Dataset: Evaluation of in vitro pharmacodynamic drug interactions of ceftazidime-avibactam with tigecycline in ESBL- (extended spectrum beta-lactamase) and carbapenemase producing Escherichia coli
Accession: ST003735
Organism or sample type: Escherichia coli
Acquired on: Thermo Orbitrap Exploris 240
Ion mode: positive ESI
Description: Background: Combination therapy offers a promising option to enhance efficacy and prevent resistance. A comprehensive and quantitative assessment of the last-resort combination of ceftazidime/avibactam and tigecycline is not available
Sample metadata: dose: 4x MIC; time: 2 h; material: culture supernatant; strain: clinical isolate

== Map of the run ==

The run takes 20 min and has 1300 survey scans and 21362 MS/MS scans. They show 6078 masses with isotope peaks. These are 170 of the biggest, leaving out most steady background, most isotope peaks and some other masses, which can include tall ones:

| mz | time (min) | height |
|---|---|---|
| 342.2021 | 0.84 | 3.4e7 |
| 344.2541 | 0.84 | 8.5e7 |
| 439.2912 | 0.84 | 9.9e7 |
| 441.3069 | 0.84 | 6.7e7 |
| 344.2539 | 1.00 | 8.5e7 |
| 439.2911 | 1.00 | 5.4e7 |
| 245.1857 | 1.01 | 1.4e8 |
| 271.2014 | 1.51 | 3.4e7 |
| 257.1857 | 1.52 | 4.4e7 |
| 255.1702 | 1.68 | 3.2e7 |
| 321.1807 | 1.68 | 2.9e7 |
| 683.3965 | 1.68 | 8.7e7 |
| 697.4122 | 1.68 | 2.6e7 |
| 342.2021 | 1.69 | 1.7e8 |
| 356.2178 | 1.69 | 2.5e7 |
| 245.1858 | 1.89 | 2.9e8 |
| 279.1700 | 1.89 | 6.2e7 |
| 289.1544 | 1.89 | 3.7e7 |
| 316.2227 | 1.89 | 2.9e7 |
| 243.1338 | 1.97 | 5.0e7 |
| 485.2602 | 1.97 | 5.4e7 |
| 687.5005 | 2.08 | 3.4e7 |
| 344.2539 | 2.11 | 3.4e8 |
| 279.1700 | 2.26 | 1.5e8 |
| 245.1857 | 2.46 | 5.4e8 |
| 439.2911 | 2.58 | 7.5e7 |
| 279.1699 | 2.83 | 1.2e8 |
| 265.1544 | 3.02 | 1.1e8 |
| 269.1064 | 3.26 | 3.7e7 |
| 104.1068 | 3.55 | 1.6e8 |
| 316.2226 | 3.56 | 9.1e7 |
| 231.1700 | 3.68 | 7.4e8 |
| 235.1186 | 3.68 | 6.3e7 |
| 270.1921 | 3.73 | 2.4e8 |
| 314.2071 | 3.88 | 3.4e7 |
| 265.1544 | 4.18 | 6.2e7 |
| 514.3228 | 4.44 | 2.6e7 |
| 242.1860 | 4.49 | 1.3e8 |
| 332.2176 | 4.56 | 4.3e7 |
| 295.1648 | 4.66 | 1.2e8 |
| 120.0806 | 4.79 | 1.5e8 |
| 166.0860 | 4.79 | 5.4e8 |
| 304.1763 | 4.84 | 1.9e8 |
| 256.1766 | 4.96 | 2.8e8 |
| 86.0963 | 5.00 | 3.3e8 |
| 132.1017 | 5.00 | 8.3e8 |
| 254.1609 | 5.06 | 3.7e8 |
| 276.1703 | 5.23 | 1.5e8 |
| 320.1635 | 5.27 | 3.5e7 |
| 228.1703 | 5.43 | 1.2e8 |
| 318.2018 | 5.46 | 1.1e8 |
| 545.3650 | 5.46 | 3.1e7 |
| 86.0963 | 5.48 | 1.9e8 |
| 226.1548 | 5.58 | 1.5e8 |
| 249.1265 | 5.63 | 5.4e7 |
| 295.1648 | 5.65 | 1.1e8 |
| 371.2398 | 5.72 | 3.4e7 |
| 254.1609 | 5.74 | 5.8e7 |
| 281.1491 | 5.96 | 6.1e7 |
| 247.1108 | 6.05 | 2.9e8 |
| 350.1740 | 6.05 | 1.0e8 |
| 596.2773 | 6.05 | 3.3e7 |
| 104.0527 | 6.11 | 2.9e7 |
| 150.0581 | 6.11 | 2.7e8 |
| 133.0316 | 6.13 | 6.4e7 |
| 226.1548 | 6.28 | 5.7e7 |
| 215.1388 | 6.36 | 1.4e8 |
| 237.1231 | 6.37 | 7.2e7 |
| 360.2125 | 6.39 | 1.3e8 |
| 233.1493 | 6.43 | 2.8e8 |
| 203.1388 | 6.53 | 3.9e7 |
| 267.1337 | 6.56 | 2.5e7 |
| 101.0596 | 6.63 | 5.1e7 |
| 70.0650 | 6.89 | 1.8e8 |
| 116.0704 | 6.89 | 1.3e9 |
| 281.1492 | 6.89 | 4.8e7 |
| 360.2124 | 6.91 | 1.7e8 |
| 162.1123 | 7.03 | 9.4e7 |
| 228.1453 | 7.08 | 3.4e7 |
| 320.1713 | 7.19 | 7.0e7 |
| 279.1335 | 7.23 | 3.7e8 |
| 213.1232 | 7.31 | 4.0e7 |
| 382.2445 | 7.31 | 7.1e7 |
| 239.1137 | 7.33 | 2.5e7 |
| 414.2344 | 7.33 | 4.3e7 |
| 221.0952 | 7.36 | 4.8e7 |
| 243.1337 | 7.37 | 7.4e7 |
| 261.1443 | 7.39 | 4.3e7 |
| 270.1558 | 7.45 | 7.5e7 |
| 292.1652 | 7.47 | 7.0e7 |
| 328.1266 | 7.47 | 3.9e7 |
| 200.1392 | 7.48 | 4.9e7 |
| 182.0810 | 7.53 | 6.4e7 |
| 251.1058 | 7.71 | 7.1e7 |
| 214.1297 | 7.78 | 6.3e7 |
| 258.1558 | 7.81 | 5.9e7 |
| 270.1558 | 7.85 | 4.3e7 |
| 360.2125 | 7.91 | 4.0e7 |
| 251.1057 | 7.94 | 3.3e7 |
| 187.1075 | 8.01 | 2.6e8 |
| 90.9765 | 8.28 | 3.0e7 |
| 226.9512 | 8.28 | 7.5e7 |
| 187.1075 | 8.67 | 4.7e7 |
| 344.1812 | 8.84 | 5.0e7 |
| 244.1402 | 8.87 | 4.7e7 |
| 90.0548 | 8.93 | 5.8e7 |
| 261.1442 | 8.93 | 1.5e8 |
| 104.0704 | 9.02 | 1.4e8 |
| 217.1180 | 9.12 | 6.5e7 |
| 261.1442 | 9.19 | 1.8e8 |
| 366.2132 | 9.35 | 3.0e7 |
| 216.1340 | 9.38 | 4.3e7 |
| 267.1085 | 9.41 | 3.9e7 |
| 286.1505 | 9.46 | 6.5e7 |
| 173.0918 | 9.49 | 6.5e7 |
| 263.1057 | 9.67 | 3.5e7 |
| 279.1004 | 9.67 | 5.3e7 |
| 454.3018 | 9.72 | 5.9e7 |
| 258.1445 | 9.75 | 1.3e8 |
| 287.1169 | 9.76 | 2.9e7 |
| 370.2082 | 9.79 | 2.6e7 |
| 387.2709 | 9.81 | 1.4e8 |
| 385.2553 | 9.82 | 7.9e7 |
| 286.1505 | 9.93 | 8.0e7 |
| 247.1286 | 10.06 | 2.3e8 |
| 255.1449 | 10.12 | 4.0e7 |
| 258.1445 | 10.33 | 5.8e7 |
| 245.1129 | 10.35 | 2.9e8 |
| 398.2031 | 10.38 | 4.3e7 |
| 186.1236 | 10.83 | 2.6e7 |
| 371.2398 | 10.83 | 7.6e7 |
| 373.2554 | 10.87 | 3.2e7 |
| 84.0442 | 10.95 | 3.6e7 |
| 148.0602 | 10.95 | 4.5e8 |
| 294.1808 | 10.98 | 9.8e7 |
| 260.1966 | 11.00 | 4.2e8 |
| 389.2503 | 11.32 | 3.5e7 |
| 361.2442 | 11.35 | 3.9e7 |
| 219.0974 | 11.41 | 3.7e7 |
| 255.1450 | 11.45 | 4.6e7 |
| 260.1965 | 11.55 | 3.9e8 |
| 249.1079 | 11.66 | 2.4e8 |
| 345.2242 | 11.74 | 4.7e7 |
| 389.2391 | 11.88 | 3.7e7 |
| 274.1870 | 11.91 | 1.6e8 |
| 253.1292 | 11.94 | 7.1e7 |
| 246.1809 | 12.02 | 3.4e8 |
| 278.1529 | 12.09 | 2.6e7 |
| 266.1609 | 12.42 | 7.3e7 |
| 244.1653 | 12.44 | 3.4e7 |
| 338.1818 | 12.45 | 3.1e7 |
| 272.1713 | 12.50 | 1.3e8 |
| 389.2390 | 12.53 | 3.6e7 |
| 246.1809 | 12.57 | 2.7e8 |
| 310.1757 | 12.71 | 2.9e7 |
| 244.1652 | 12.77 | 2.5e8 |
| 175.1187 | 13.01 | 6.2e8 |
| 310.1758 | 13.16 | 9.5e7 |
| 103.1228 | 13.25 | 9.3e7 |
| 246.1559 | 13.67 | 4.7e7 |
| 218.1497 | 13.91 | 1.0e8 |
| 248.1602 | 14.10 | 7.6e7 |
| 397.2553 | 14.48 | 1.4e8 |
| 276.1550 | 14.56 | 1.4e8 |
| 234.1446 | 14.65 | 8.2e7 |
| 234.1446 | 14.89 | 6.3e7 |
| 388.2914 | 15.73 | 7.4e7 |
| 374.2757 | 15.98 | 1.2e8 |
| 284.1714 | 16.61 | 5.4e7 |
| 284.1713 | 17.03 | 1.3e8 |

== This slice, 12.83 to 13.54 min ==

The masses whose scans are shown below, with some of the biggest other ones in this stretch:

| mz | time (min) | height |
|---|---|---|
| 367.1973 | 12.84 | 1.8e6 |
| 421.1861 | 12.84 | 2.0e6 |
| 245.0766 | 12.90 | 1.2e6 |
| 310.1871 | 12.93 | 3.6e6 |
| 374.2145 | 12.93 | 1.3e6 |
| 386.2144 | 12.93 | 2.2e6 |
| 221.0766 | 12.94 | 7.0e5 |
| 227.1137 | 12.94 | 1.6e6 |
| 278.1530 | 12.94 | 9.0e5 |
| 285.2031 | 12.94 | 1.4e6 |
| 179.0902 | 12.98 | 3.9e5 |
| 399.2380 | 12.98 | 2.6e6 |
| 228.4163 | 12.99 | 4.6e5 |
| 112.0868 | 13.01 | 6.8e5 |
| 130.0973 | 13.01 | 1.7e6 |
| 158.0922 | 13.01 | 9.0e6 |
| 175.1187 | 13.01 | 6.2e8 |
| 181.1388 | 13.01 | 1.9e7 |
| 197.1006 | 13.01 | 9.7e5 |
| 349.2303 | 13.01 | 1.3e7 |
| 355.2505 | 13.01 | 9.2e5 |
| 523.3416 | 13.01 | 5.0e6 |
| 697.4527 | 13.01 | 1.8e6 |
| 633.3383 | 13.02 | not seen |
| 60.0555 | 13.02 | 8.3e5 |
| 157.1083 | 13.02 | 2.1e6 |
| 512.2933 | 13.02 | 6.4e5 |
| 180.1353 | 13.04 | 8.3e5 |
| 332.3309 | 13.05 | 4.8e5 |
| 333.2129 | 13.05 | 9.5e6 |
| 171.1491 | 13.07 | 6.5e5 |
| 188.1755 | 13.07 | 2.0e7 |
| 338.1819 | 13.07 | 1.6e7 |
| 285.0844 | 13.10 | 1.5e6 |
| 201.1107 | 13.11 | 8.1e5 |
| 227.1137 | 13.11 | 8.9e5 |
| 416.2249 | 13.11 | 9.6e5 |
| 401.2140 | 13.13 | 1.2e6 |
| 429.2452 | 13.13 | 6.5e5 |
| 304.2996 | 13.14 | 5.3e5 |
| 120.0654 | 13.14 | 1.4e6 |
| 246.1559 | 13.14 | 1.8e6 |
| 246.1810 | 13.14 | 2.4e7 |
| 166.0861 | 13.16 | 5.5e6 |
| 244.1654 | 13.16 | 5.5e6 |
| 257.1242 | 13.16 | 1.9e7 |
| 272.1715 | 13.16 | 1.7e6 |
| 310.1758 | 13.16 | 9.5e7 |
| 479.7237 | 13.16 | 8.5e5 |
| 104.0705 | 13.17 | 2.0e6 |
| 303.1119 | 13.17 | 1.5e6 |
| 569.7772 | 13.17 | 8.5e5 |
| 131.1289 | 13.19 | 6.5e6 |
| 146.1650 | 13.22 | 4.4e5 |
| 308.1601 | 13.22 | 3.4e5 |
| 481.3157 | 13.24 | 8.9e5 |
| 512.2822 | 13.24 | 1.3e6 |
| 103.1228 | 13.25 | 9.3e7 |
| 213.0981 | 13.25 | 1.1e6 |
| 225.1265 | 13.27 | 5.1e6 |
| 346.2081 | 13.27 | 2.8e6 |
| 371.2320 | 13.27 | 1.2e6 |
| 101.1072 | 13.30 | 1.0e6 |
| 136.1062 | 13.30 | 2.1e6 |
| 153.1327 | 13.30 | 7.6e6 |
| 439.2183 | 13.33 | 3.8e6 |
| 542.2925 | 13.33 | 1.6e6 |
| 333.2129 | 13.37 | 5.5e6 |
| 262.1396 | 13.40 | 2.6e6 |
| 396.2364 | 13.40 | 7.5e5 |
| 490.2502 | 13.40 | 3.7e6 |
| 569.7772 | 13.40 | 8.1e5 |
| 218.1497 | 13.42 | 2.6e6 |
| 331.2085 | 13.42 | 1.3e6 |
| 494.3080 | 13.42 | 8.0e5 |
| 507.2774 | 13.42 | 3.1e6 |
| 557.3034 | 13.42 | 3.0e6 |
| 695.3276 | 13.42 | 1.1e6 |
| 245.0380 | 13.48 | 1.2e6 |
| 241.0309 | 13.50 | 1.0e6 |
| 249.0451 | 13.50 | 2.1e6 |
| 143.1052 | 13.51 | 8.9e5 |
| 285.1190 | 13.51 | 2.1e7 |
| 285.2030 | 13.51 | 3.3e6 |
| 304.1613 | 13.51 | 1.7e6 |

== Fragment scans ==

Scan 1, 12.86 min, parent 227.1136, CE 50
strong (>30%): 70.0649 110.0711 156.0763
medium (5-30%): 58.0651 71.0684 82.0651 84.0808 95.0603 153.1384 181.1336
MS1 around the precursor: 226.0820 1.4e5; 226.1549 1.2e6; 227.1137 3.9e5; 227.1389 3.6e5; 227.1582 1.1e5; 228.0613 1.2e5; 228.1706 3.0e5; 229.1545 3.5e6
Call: Likely formula C9H14N4O3 ([M+H]+, ion C9H15N4O3+). Likely class: Carboxylic acids and derivatives.
Assigned peaks: 156.0763 = C6H10N3O2+ (loss of C3H5NO) | 110.0711 = C5H8N3+ | 95.0603 = C5H7N2+ | 84.0808 = C5H10N+ | 82.0651 = C5H8N+ | 70.0649 = C4H8N+ | 58.0651 = C3H8N+
Structure candidates for C9H14N4O3 [M+H]+, most likely first: Alanylhistidine, CC(N)C(=O)NC(Cc1cnc[nH]1)C(=O)O (0.45) | Carnosine, NCCC(=O)NC(Cc1cnc[nH]1)C(=O)O (0.04) | other (0.51)

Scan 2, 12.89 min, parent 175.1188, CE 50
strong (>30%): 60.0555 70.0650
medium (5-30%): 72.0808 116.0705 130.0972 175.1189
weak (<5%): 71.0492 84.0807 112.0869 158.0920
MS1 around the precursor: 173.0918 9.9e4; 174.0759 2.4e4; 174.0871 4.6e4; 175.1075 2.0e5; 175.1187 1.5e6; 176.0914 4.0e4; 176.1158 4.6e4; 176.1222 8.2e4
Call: [M+H]+, C6H14N4O2, C(=O)(O)C(N)CCCNC(=N)N, Arginine [level 2]. (Organic acids and derivatives > Carboxylic acids and derivatives).
Assigned peaks: 175.1189 = precursor | 158.0920 = C6H12N3O2+ (loss of NH3) | 130.0972 = C5H12N3O+ (loss of CH3NO) | 116.0705 = C5H10NO2+ (piece *CCCC(N)C(=O)O) | 112.0869 = C5H10N3+ (loss of CH5NO2) | 72.0808 = C4H10N+ | 71.0492 = C4H7O+ | 70.0650 = C4H8N+

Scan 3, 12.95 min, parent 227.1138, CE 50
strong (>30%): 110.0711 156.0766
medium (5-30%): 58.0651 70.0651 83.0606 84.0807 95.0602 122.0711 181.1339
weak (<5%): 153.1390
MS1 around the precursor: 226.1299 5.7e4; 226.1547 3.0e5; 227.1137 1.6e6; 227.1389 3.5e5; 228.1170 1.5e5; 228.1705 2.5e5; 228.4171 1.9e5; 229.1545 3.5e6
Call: Likely formula C9H14N4O3 ([M+H]+, ion C9H15N4O3+). Likely class: Carboxylic acids and derivatives.
Assigned peaks: 156.0766 = C6H10N3O2+ (loss of C3H5NO) | 122.0711 = C6H8N3+ | 110.0711 = C5H8N3+ | 95.0602 = C5H7N2+ | 84.0807 = C5H10N+ | 83.0606 = C4H7N2+ | 70.0651 = C4H8N+ | 58.0651 = C3H8N+
Structure candidates for C9H14N4O3 [M+H]+, most likely first: Alanylhistidine, CC(N)C(=O)NC(Cc1cnc[nH]1)C(=O)O (0.45) | Carnosine, NCCC(=O)NC(Cc1cnc[nH]1)C(=O)O (0.04) | other (0.51)

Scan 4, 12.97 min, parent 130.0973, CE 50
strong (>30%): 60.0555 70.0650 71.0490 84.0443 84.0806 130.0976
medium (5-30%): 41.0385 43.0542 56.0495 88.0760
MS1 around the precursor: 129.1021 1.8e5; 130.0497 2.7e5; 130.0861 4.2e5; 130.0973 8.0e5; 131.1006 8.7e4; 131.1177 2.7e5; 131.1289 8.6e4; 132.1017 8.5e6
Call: Likely formula C5H11N3O ([M+H]+, ion C5H12N3O+).
Assigned peaks: 130.0976 = precursor | 88.0760 = C4H10NO+ (loss of CH2N2) | 84.0443 = C4H6NO+ (loss of CH6N2) | 71.0490 = C4H7O+ (loss of CH5N3) | 70.0650 = C4H8N+ (loss of CH4N2O) | 56.0495 = C3H6N+ (loss of C2H6N2O) | 43.0542 = C3H7+ (loss of C2H5N3O) | 41.0385 = C3H5+ (loss of C2H7N3O)
Structure candidates, most likely first: 4-guanidinobutanal, N=C(N)NCCCC=O as [M+H]+ (0.34) | 1-(diaminomethylidene)pyrrolidin-1-ium-2-ol, NC(N)=[N+]1CCCC1O as [M+H]+ (0.11) | other (0.55)

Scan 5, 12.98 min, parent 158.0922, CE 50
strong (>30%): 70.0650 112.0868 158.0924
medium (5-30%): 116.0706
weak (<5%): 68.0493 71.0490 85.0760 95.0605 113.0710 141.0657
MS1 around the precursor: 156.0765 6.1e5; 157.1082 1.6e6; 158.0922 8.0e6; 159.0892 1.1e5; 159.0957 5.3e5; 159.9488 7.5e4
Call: Comes out with scan 2, and the two masses fit one molecule, C6H14N4O2, as [M+H]+ there and [M+H-NH3]+ here. So this ion is probably C6H12N3O2+.
Assigned peaks: 158.0924 = precursor | 141.0657 = C6H9N2O2+ (loss of NH3) | 116.0706 = C5H10NO2+ (loss of CH2N2) | 112.0868 = C5H10N3+ (loss of CH2O2) | 70.0650 = C4H8N+ (loss of C2H4N2O2)

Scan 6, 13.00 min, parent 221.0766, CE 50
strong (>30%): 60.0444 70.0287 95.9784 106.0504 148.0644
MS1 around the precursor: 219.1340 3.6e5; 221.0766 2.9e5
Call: Likely formula C7H12N2O6 ([M+H]+, ion C7H13N2O6+). Likely class: Carboxylic acids and derivatives.
Assigned peaks: 106.0504 = C3H8NO3+ | 70.0287 = C3H4NO+ | 60.0444 = C2H6NO+

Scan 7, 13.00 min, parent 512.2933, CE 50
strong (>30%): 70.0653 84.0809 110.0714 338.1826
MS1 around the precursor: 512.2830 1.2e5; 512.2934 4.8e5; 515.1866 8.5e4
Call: Best ion formula, uncertain: C21H38N9O6+. A better scan would help confirm this.
Assigned peaks: 338.1826 = C15H24N5O4+ | 110.0714 = C5H8N3+ | 84.0809 = C5H10N+ | 70.0653 = C4H8N+

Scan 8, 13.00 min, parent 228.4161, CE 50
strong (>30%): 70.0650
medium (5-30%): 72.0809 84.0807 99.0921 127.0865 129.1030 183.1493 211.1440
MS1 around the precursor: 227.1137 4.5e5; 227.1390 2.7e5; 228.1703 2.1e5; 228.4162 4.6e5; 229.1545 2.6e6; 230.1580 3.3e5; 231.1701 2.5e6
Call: No confident formula. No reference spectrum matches.

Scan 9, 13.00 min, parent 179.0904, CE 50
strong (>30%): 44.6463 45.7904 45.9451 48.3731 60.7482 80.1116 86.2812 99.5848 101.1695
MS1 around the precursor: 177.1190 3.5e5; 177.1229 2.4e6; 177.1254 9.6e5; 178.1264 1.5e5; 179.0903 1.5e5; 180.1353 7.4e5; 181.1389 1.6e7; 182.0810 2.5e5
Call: The ion is C6H12N4NaO+. This ion alone may not settle the call. Some main peaks are unassigned, so the spectrum may be mixed.

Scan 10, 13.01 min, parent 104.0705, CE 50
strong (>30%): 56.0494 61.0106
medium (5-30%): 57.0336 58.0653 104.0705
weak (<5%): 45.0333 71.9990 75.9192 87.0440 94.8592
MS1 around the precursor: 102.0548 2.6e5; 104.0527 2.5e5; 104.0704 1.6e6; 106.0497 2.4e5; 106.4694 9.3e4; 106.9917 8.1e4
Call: Likely formula C4H9NO2 ([M+H]+, ion C4H10NO2+).
Assigned peaks: 104.0705 = precursor | 87.0440 = C4H7O2+ (loss of NH3) | 58.0653 = C3H8N+ (loss of CH2O2) | 57.0336 = C3H5O+ (loss of CH5NO) | 56.0494 = C3H6N+ (loss of CH4O2)
Structure candidates for C4H9NO2 [M+H]+, most likely first: (3-aminooxetan-3-yl)methanol, NC1(CO)COC1 (0.11) | other (0.89)

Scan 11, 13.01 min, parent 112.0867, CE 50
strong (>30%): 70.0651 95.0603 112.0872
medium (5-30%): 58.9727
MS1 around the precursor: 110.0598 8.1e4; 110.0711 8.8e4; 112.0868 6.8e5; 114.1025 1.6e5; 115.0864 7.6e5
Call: Likely formula C5H9N3 ([M+H]+, ion C5H10N3+).
Assigned peaks: 112.0872 = precursor | 95.0603 = C5H7N2+ (loss of NH3) | 70.0651 = C4H8N+ (loss of CH2N2)

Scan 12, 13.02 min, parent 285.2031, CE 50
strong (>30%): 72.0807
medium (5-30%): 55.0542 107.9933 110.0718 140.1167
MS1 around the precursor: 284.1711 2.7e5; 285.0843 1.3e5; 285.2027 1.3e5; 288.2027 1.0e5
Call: Fragments with one fitting formula: 72.0807 C4H10N+, 55.0542 C4H7+. No confident formula. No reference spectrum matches. The spectrum may be mixed.

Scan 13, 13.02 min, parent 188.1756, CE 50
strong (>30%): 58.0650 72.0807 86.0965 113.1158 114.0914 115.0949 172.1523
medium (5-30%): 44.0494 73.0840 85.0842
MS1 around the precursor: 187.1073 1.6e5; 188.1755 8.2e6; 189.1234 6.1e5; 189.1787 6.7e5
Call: Likely formula C9H21N3O ([M+H]+, ion C9H22N3O+).
Assigned peaks: 114.0914 = C6H12NO+ (loss of C3H10N2) | 86.0965 = C5H12N+ | 72.0807 = C4H10N+ | 58.0650 = C3H8N+ | 44.0494 = C2H6N+
Structure candidates, most likely first: N8-Acetylspermidine, CC(=O)NCCCCNCCCN as [M+H]+ (0.28) | N1-Acetylspermidine, CC(=O)NCCCNCCCCN as [M+H]+ (0.04) | N-(4-aminobutyl)-3-methylbut-2-enamide, CC(C)=CC(=O)NCCCCN as [M+NH4]+ (0.03) | other (0.65)

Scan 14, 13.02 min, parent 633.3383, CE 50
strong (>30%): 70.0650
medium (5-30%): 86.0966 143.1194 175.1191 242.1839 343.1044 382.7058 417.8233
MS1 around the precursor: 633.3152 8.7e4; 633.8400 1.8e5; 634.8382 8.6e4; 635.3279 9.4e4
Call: Fragments with one fitting formula: 86.0966 C5H12N+, 70.0650 C4H8N+. Possible markers: 86.0966 (leucine or isoleucine immonium), 70.0650 (proline immonium). No confident formula. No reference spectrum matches.

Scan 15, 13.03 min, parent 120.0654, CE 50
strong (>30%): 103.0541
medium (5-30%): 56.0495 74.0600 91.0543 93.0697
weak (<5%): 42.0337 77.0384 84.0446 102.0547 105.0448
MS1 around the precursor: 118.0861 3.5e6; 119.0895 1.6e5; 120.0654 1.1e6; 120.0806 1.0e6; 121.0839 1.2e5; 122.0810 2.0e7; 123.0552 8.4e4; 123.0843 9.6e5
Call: The ion is C4H10NO3+.

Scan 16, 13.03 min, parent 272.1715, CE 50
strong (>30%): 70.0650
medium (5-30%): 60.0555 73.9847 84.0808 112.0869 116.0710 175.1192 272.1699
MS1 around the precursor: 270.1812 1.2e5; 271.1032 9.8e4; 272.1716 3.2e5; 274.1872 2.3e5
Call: Likely formula C11H21N5O3 ([M+H]+, ion C11H22N5O3+). Likely class: Carboxylic acids and derivatives.
Assigned peaks: 272.1699 = precursor | 175.1192 = C6H15N4O2+ (loss of C5H7NO) | 116.0710 = C5H10NO2+ | 112.0869 = C5H10N3+ | 84.0808 = C5H10N+ | 70.0650 = C4H8N+
Structure candidates for C11H21N5O3 [M+H]+, most likely first: NC(N)=NCCCC(N)C(=O)N1CCCC1C(=O)O (0.40) | Prolylarginine, N=C(N)NCCCC(NC(=O)C1CCCN1)C(=O)O (0.07) | other (0.53)

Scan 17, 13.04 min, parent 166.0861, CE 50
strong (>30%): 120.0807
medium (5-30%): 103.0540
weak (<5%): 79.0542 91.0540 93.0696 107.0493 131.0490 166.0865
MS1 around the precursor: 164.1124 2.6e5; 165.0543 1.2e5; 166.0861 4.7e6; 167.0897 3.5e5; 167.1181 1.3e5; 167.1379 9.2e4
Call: [M+H]+, C9H11NO2, c1cccc(CC(N)C(=O)O)c1, Phenylalanine [level 2]. Compound class: Organic acids and derivatives > Carboxylic acids and derivatives.
Assigned peaks: 166.0865 = precursor | 131.0490 = C9H7O+ (loss of H2O + NH3) | 120.0807 = C8H10N+ (loss of CH2O2) | 107.0493 = C7H7O+ (loss of C2H5NO) | 103.0540 = C8H7+ (loss of CH5NO2) | 93.0696 = C7H9+ (loss of C2H3NO2) | 91.0540 = C7H7+ (loss of C2H5NO2) | 79.0542 = C6H7+ (loss of C3H5NO2)

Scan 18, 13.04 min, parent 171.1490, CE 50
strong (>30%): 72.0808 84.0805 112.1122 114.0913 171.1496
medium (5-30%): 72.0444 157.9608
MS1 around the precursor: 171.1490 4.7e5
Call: The ion is C9H19N2O+.
Assigned peaks: 171.1496 = precursor | 114.0913 = C6H12NO+ (loss of C3H7N) | 112.1122 = C7H14N+ (loss of C2H5NO) | 84.0805 = C5H10N+ (loss of C4H9NO) | 72.0808 = C4H10N+ (loss of C5H9NO) | 72.0444 = C3H6NO+ (loss of C6H13N)

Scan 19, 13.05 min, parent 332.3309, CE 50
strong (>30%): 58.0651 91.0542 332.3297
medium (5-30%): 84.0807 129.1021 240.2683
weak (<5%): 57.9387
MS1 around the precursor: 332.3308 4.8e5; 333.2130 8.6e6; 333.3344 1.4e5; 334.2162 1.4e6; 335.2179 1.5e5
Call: Benzyl-dimethyl-tetradecylammonium, CCCCCCCCCCCCCC[N+](C)(C)Cc1ccccc1 or a close isomer (C23H42N, [M]+). Likely class: Benzene and substituted derivatives.
Assigned peaks: 332.3297 = precursor | 240.2683 = C16H34N+ (loss of C7H8) | 91.0542 = C7H7+ | 84.0807 = C5H10N+ | 58.0651 = C3H8N+

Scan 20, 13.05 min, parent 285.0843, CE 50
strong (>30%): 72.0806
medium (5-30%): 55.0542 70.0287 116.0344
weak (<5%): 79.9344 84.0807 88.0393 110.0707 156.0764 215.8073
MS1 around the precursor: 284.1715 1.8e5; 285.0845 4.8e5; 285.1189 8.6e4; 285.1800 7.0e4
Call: Likely formula C8H17N2O7P ([M+H]+, ion C8H18N2O7P+). Likely class: Carboxylic acids and derivatives.
Assigned peaks: 116.0344 = C4H6NO3+ | 84.0807 = C5H10N+ | 72.0806 = C4H10N+ | 70.0287 = C3H4NO+ | 55.0542 = C4H7+
Structure candidates for C8H17N2O7P [M+H]+, most likely first: CC(C)C(N)C(=O)NC(COP(=O)(O)O)C(=O)O (in silico) (0.22) | other (0.78)

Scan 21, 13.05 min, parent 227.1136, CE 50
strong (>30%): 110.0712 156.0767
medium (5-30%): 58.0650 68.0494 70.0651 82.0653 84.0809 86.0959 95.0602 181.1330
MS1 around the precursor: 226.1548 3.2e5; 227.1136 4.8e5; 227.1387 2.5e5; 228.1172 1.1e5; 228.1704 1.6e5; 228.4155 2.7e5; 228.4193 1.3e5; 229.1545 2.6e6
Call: Likely formula C9H14N4O3 ([M+H]+, ion C9H15N4O3+). Likely class: Carboxylic acids and derivatives.
Assigned peaks: 156.0767 = C6H10N3O2+ (loss of C3H5NO) | 110.0712 = C5H8N3+ | 95.0602 = C5H7N2+ | 86.0959 = C5H12N+ | 84.0809 = C5H10N+ | 82.0653 = C5H8N+ | 70.0651 = C4H8N+ | 68.0494 = C4H6N+ | 58.0650 = C3H8N+
Structure candidates for C9H14N4O3 [M+H]+, most likely first: Alanylhistidine, CC(N)C(=O)NC(Cc1cnc[nH]1)C(=O)O (0.45) | Carnosine, NCCC(=O)NC(Cc1cnc[nH]1)C(=O)O (0.04) | other (0.51)

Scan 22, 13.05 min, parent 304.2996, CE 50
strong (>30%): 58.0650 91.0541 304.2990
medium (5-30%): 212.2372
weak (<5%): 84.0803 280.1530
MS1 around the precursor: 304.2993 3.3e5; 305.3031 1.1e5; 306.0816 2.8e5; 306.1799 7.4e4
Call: The ion is C21H38N+. Likely class: Benzene and substituted derivatives.
Assigned peaks: 304.2990 = precursor | 212.2372 = C14H30N+ (loss of C7H8) | 91.0541 = C7H7+ | 84.0803 = C5H10N+ | 58.0650 = C3H8N+

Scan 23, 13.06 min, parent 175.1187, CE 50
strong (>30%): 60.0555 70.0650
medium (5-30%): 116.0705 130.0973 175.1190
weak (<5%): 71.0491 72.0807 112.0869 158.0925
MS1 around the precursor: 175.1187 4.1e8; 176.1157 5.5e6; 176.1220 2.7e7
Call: [M+H]+ of Arginine (C6H14N4O2); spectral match. N=C(N)NCCCC(N)C(=O)O. Class: Carboxylic acids and derivatives.
Assigned peaks: 175.1190 = precursor | 158.0925 = C6H12N3O2+ (loss of NH3) | 130.0973 = C5H12N3O+ (loss of CH3NO) | 116.0705 = C5H10NO2+ (piece *CCCC(N)C(=O)O) | 112.0869 = C5H10N3+ (loss of CH5NO2) | 72.0807 = C4H10N+ | 71.0491 = C4H7O+ | 70.0650 = C4H8N+

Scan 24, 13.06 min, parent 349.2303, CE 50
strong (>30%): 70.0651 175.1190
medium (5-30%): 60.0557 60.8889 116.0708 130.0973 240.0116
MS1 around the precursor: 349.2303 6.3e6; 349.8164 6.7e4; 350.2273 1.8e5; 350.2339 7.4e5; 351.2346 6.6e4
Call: Comes out with scan 2, and the two masses fit one molecule, C6H14N4O2, as [M+H]+ there and [2M+H]+ here. The ion is then C12H29N8O4+.
Assigned peaks: 175.1190 = C6H15N4O2+ | 130.0973 = C5H12N3O+ | 116.0708 = C5H10NO2+ | 70.0651 = C4H8N+

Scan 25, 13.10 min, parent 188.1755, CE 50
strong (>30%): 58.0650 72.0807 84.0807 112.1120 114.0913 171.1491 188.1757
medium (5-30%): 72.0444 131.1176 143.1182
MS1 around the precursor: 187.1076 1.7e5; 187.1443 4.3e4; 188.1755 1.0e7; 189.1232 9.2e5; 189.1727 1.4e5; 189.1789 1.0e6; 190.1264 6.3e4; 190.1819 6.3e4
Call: [M+H]+, C9H21N3O, CC(O)=NCCCCNCCCN, N8-Acetylspermidine [level 2]. Compound class: Carboximidic acids and derivatives.
Assigned peaks: 188.1757 = precursor | 171.1491 = C9H19N2O+ (loss of NH3) | 143.1182 = C7H15N2O+ (loss of C2H7N) | 131.1176 = C6H15N2O+ (piece *NCCCCN=C(C)O) | 114.0913 = C6H12NO+ (piece *CCCCN=C(C)O) | 112.1120 = C7H14N+ (loss of C2H8N2O) | 84.0807 = C5H10N+ | 72.0807 = C4H10N+ | 72.0444 = C3H6NO+ | 58.0650 = C3H8N+

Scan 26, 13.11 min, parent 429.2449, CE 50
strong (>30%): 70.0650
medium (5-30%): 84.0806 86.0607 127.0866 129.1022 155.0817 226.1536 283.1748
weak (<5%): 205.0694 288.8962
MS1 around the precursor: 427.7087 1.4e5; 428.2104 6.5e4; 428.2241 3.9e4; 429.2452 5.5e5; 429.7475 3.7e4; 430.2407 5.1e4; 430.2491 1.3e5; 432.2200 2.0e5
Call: Likely formula C18H32N6O6 ([M+H]+, ion C18H33N6O6+). Likely class: Polypeptides.
Assigned peaks: 155.0817 = C7H11N2O2+ | 129.1022 = C6H13N2O+ | 127.0866 = C6H11N2O+ | 86.0607 = C4H8NO+ | 84.0806 = C5H10N+ | 70.0650 = C4H8N+

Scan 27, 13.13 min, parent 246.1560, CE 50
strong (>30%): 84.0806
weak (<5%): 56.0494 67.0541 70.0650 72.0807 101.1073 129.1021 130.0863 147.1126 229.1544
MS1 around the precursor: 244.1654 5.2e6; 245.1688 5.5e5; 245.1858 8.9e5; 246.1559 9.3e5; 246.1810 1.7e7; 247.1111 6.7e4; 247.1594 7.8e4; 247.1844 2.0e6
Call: Likely formula C9H19N5O3 ([M+H]+, ion C9H20N5O3+). Likely class: Carboxylic acids and derivatives.
Assigned peaks: 147.1126 = C6H15N2O2+ (loss of C3H5N3O) | 129.1021 = C6H13N2O+ | 84.0806 = C5H10N+

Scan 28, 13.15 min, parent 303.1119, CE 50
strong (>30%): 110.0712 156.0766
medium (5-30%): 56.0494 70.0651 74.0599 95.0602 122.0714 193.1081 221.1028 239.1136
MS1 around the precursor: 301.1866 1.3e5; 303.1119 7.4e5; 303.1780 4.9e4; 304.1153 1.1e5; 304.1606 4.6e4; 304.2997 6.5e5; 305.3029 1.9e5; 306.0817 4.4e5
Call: Likely formula C11H18N4O4S ([M+H]+, ion C11H19N4O4S+). Likely class: Carboxylic acids and derivatives.
Assigned peaks: 239.1136 = C10H15N4O3+ (loss of CH4OS) | 221.1028 = C10H13N4O2+ | 193.1081 = C9H13N4O+ | 156.0766 = C6H10N3O2+ | 122.0714 = C6H8N3+ | 110.0712 = C5H8N3+ | 95.0602 = C5H7N2+ | 74.0599 = C3H8NO+ | 70.0651 = C4H8N+ | 56.0494 = C3H6N+
Structure candidates for C11H18N4O4S [M+H]+, most likely first: CS(=O)CCC(N)C(=O)NC(Cc1cnc[nH]1)C(=O)O (in silico) (0.22) | other (0.78)

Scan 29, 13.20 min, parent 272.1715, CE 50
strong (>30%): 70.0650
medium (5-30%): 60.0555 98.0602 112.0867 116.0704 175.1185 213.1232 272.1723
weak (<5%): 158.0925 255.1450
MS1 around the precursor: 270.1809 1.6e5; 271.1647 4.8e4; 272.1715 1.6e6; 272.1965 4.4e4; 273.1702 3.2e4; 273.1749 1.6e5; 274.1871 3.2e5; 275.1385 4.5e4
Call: Likely formula C11H21N5O3 ([M+H]+, ion C11H22N5O3+). Likely class: Carboxylic acids and derivatives.
Assigned peaks: 272.1723 = precursor | 255.1450 = C11H19N4O3+ (loss of NH3) | 213.1232 = C10H17N2O3+ (loss of CH5N3) | 175.1185 = C6H15N4O2+ (loss of C5H7NO) | 116.0704 = C5H10NO2+ | 112.0867 = C5H10N3+ | 98.0602 = C5H8NO+ | 70.0650 = C4H8N+
Structure candidates for C11H21N5O3 [M+H]+, most likely first: NC(N)=NCCCC(N)C(=O)N1CCCC1C(=O)O (0.40) | Prolylarginine, N=C(N)NCCCC(NC(=O)C1CCCN1)C(=O)O (0.07) | other (0.53)

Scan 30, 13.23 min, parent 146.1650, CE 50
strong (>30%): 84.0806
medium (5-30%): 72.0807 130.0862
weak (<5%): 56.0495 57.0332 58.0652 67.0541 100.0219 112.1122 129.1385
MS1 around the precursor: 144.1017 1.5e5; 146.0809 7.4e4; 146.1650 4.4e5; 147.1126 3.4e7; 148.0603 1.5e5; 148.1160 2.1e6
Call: The ion is C7H20N3+. May be an in-source fragment. Some main peaks are unassigned, so the spectrum may be mixed.

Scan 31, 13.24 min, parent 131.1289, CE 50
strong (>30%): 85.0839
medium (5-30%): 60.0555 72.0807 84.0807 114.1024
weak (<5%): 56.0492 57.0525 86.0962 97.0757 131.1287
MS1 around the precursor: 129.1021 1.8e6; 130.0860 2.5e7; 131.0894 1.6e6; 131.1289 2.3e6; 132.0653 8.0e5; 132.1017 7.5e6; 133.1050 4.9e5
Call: [M+H]+ of C5H14N4, probably Agmatine, N=C(N)NCCCCN. Some main peaks are unassigned, so the spectrum may be mixed.

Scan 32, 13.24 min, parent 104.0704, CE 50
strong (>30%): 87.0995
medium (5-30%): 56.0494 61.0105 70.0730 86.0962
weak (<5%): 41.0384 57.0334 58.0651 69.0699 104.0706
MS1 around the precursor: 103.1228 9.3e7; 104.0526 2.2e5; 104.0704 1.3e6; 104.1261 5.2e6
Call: Likely formula C4H9NO2 ([M+H]+, ion C4H10NO2+). Some main peaks are unassigned, so the spectrum may be mixed. The spectrum may be mixed.

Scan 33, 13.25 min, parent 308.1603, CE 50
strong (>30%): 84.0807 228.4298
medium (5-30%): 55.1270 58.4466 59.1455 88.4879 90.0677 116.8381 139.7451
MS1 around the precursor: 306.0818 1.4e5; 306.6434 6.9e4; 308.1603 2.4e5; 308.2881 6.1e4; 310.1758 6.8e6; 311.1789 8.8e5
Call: Best ion formula, uncertain: C15H22N3O4+. A better scan would help confirm this. Some main peaks are unassigned, so the spectrum may be mixed.

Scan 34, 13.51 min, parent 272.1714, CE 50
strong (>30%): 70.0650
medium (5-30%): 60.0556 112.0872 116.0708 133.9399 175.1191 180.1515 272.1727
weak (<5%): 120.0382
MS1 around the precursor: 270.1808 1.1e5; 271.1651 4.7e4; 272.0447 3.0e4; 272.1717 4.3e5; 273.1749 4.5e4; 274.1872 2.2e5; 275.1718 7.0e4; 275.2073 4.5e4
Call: Likely formula C11H21N5O3 ([M+H]+, ion C11H22N5O3+). Likely class: Carboxylic acids and derivatives.
Assigned peaks: 272.1727 = precursor | 175.1191 = C6H15N4O2+ (loss of C5H7NO) | 116.0708 = C5H10NO2+ | 112.0872 = C5H10N3+ | 70.0650 = C4H8N+
Structure candidates for C11H21N5O3 [M+H]+, most likely first: NC(N)=NCCCC(N)C(=O)N1CCCC1C(=O)O (0.40) | Prolylarginine, N=C(N)NCCCC(NC(=O)C1CCCN1)C(=O)O (0.07) | other (0.53)

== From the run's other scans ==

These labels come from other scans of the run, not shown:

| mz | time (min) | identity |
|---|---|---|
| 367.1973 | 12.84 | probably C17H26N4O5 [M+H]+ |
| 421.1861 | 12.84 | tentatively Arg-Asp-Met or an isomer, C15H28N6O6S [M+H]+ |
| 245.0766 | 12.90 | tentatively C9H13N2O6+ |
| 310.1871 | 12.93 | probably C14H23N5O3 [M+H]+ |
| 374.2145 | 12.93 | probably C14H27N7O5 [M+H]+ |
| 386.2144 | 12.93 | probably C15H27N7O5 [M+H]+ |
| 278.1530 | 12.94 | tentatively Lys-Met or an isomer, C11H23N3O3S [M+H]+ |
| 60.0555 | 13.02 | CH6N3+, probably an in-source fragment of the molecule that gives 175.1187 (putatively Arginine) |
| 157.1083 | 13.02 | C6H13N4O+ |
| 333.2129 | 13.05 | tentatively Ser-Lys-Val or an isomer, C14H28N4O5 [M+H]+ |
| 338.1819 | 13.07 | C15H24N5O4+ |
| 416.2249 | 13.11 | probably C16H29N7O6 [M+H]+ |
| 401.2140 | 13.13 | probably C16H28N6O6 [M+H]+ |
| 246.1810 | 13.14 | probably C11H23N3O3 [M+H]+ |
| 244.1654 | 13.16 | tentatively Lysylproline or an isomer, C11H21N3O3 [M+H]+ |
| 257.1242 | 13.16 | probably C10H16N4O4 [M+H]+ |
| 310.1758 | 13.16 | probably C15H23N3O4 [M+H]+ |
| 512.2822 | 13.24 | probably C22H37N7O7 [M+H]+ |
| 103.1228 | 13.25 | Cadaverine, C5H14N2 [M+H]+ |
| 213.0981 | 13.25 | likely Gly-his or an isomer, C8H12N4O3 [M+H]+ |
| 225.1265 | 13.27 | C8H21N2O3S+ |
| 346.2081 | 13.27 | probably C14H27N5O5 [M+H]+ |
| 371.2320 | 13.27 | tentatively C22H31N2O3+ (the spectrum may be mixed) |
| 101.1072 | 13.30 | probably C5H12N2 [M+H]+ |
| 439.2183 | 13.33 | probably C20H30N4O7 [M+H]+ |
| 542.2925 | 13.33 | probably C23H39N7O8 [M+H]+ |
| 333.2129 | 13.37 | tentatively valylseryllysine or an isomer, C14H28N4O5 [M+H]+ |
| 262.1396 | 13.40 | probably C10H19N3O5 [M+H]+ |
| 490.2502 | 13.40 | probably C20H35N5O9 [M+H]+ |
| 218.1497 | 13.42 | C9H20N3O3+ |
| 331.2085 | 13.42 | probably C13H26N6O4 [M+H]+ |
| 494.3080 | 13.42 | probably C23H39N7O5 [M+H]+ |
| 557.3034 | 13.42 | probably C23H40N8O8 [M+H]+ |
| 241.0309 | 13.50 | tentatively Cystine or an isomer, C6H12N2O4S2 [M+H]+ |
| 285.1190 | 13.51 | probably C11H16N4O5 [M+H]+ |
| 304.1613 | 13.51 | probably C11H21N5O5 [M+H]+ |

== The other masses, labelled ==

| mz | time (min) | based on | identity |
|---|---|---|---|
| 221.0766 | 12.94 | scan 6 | probably C7H12N2O6 [M+H]+ |
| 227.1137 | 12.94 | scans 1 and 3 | probably C9H14N4O3 [M+H]+ |
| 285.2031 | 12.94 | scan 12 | not assigned |
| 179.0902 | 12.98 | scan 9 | probably C6H12N4NaO+ (the spectrum may be mixed) |
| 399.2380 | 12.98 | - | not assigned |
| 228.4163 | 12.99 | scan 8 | not assigned |
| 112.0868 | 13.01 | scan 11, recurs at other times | probably C5H9N3 [M+H]+ (perhaps background, or a peak's tail) |
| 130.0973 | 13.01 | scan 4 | probably C5H11N3O [M+H]+ |
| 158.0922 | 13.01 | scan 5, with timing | probably [M+H-NH3]+ of the molecule that gives 175.1187 (putatively Arginine) |
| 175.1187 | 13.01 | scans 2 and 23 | putatively Arginine, C6H14N4O2 [M+H]+ |
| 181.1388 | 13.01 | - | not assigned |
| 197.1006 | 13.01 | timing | probably [M+Na]+ of the molecule that gives 175.1187 (putatively Arginine) |
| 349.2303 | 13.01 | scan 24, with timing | probably [2M+H]+ of the molecule that gives 175.1187 (putatively Arginine) |
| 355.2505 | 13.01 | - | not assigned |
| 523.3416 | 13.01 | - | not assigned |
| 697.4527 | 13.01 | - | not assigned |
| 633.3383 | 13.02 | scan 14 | not assigned |
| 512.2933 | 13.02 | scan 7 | tentatively C21H38N9O6+ |
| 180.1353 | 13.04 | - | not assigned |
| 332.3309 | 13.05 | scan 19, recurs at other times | Benzyl-dimethyl-tetradecylammonium or an isomer, C23H42N [M]+, usually a lab contaminant (perhaps background, or a peak's tail) |
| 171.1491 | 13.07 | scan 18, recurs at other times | C9H19N2O+ (perhaps background, or a peak's tail) |
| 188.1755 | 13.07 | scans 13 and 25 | putatively N8-Acetylspermidine, C9H21N3O [M+H]+ |
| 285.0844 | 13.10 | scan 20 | probably C8H17N2O7P [M+H]+ |
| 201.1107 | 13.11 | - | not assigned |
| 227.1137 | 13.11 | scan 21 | probably C9H14N4O3 [M+H]+ |
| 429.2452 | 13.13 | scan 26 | probably C18H32N6O6 [M+H]+ |
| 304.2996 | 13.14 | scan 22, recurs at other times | C21H38N+ (perhaps background, or a peak's tail) |
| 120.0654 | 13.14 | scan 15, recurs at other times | probably C4H10NO3+ (perhaps background, or a peak's tail) |
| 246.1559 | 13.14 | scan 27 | probably C9H19N5O3 [M+H]+ |
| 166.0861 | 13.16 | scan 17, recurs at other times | putatively Phenylalanine, C9H11NO2 [M+H]+ (perhaps background, or a peak's tail) |
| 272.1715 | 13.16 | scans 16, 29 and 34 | probably C11H21N5O3 [M+H]+ |
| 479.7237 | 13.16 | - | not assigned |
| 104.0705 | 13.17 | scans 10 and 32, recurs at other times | probably C4H9NO2 [M+H]+ (perhaps background, or a peak's tail) |
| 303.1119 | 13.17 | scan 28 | probably C11H18N4O4S [M+H]+ |
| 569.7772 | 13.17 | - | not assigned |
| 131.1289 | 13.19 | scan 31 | likely Agmatine, C5H14N4 [M+H]+ (the spectrum may be mixed) |
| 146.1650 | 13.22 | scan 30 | probably C7H20N3+ (the spectrum may be mixed) |
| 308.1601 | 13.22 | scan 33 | tentatively C15H22N3O4+ (the spectrum may be mixed) |
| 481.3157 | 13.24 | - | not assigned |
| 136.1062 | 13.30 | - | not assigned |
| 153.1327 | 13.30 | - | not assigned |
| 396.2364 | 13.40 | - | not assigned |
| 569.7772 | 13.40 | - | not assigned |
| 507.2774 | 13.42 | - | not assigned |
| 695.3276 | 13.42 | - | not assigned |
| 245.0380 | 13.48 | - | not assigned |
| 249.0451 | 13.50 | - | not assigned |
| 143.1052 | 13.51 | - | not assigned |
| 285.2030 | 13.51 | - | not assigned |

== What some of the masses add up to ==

- At 13.01 min, 5 masses probably come from one molecule, putatively Arginine (C6H14N4O2): 175.1187 [M+H]+, 197.1006 [M+Na]+, 349.2303 [2M+H]+, 158.0922 [M+H-NH3]+ and 60.0555 fragment.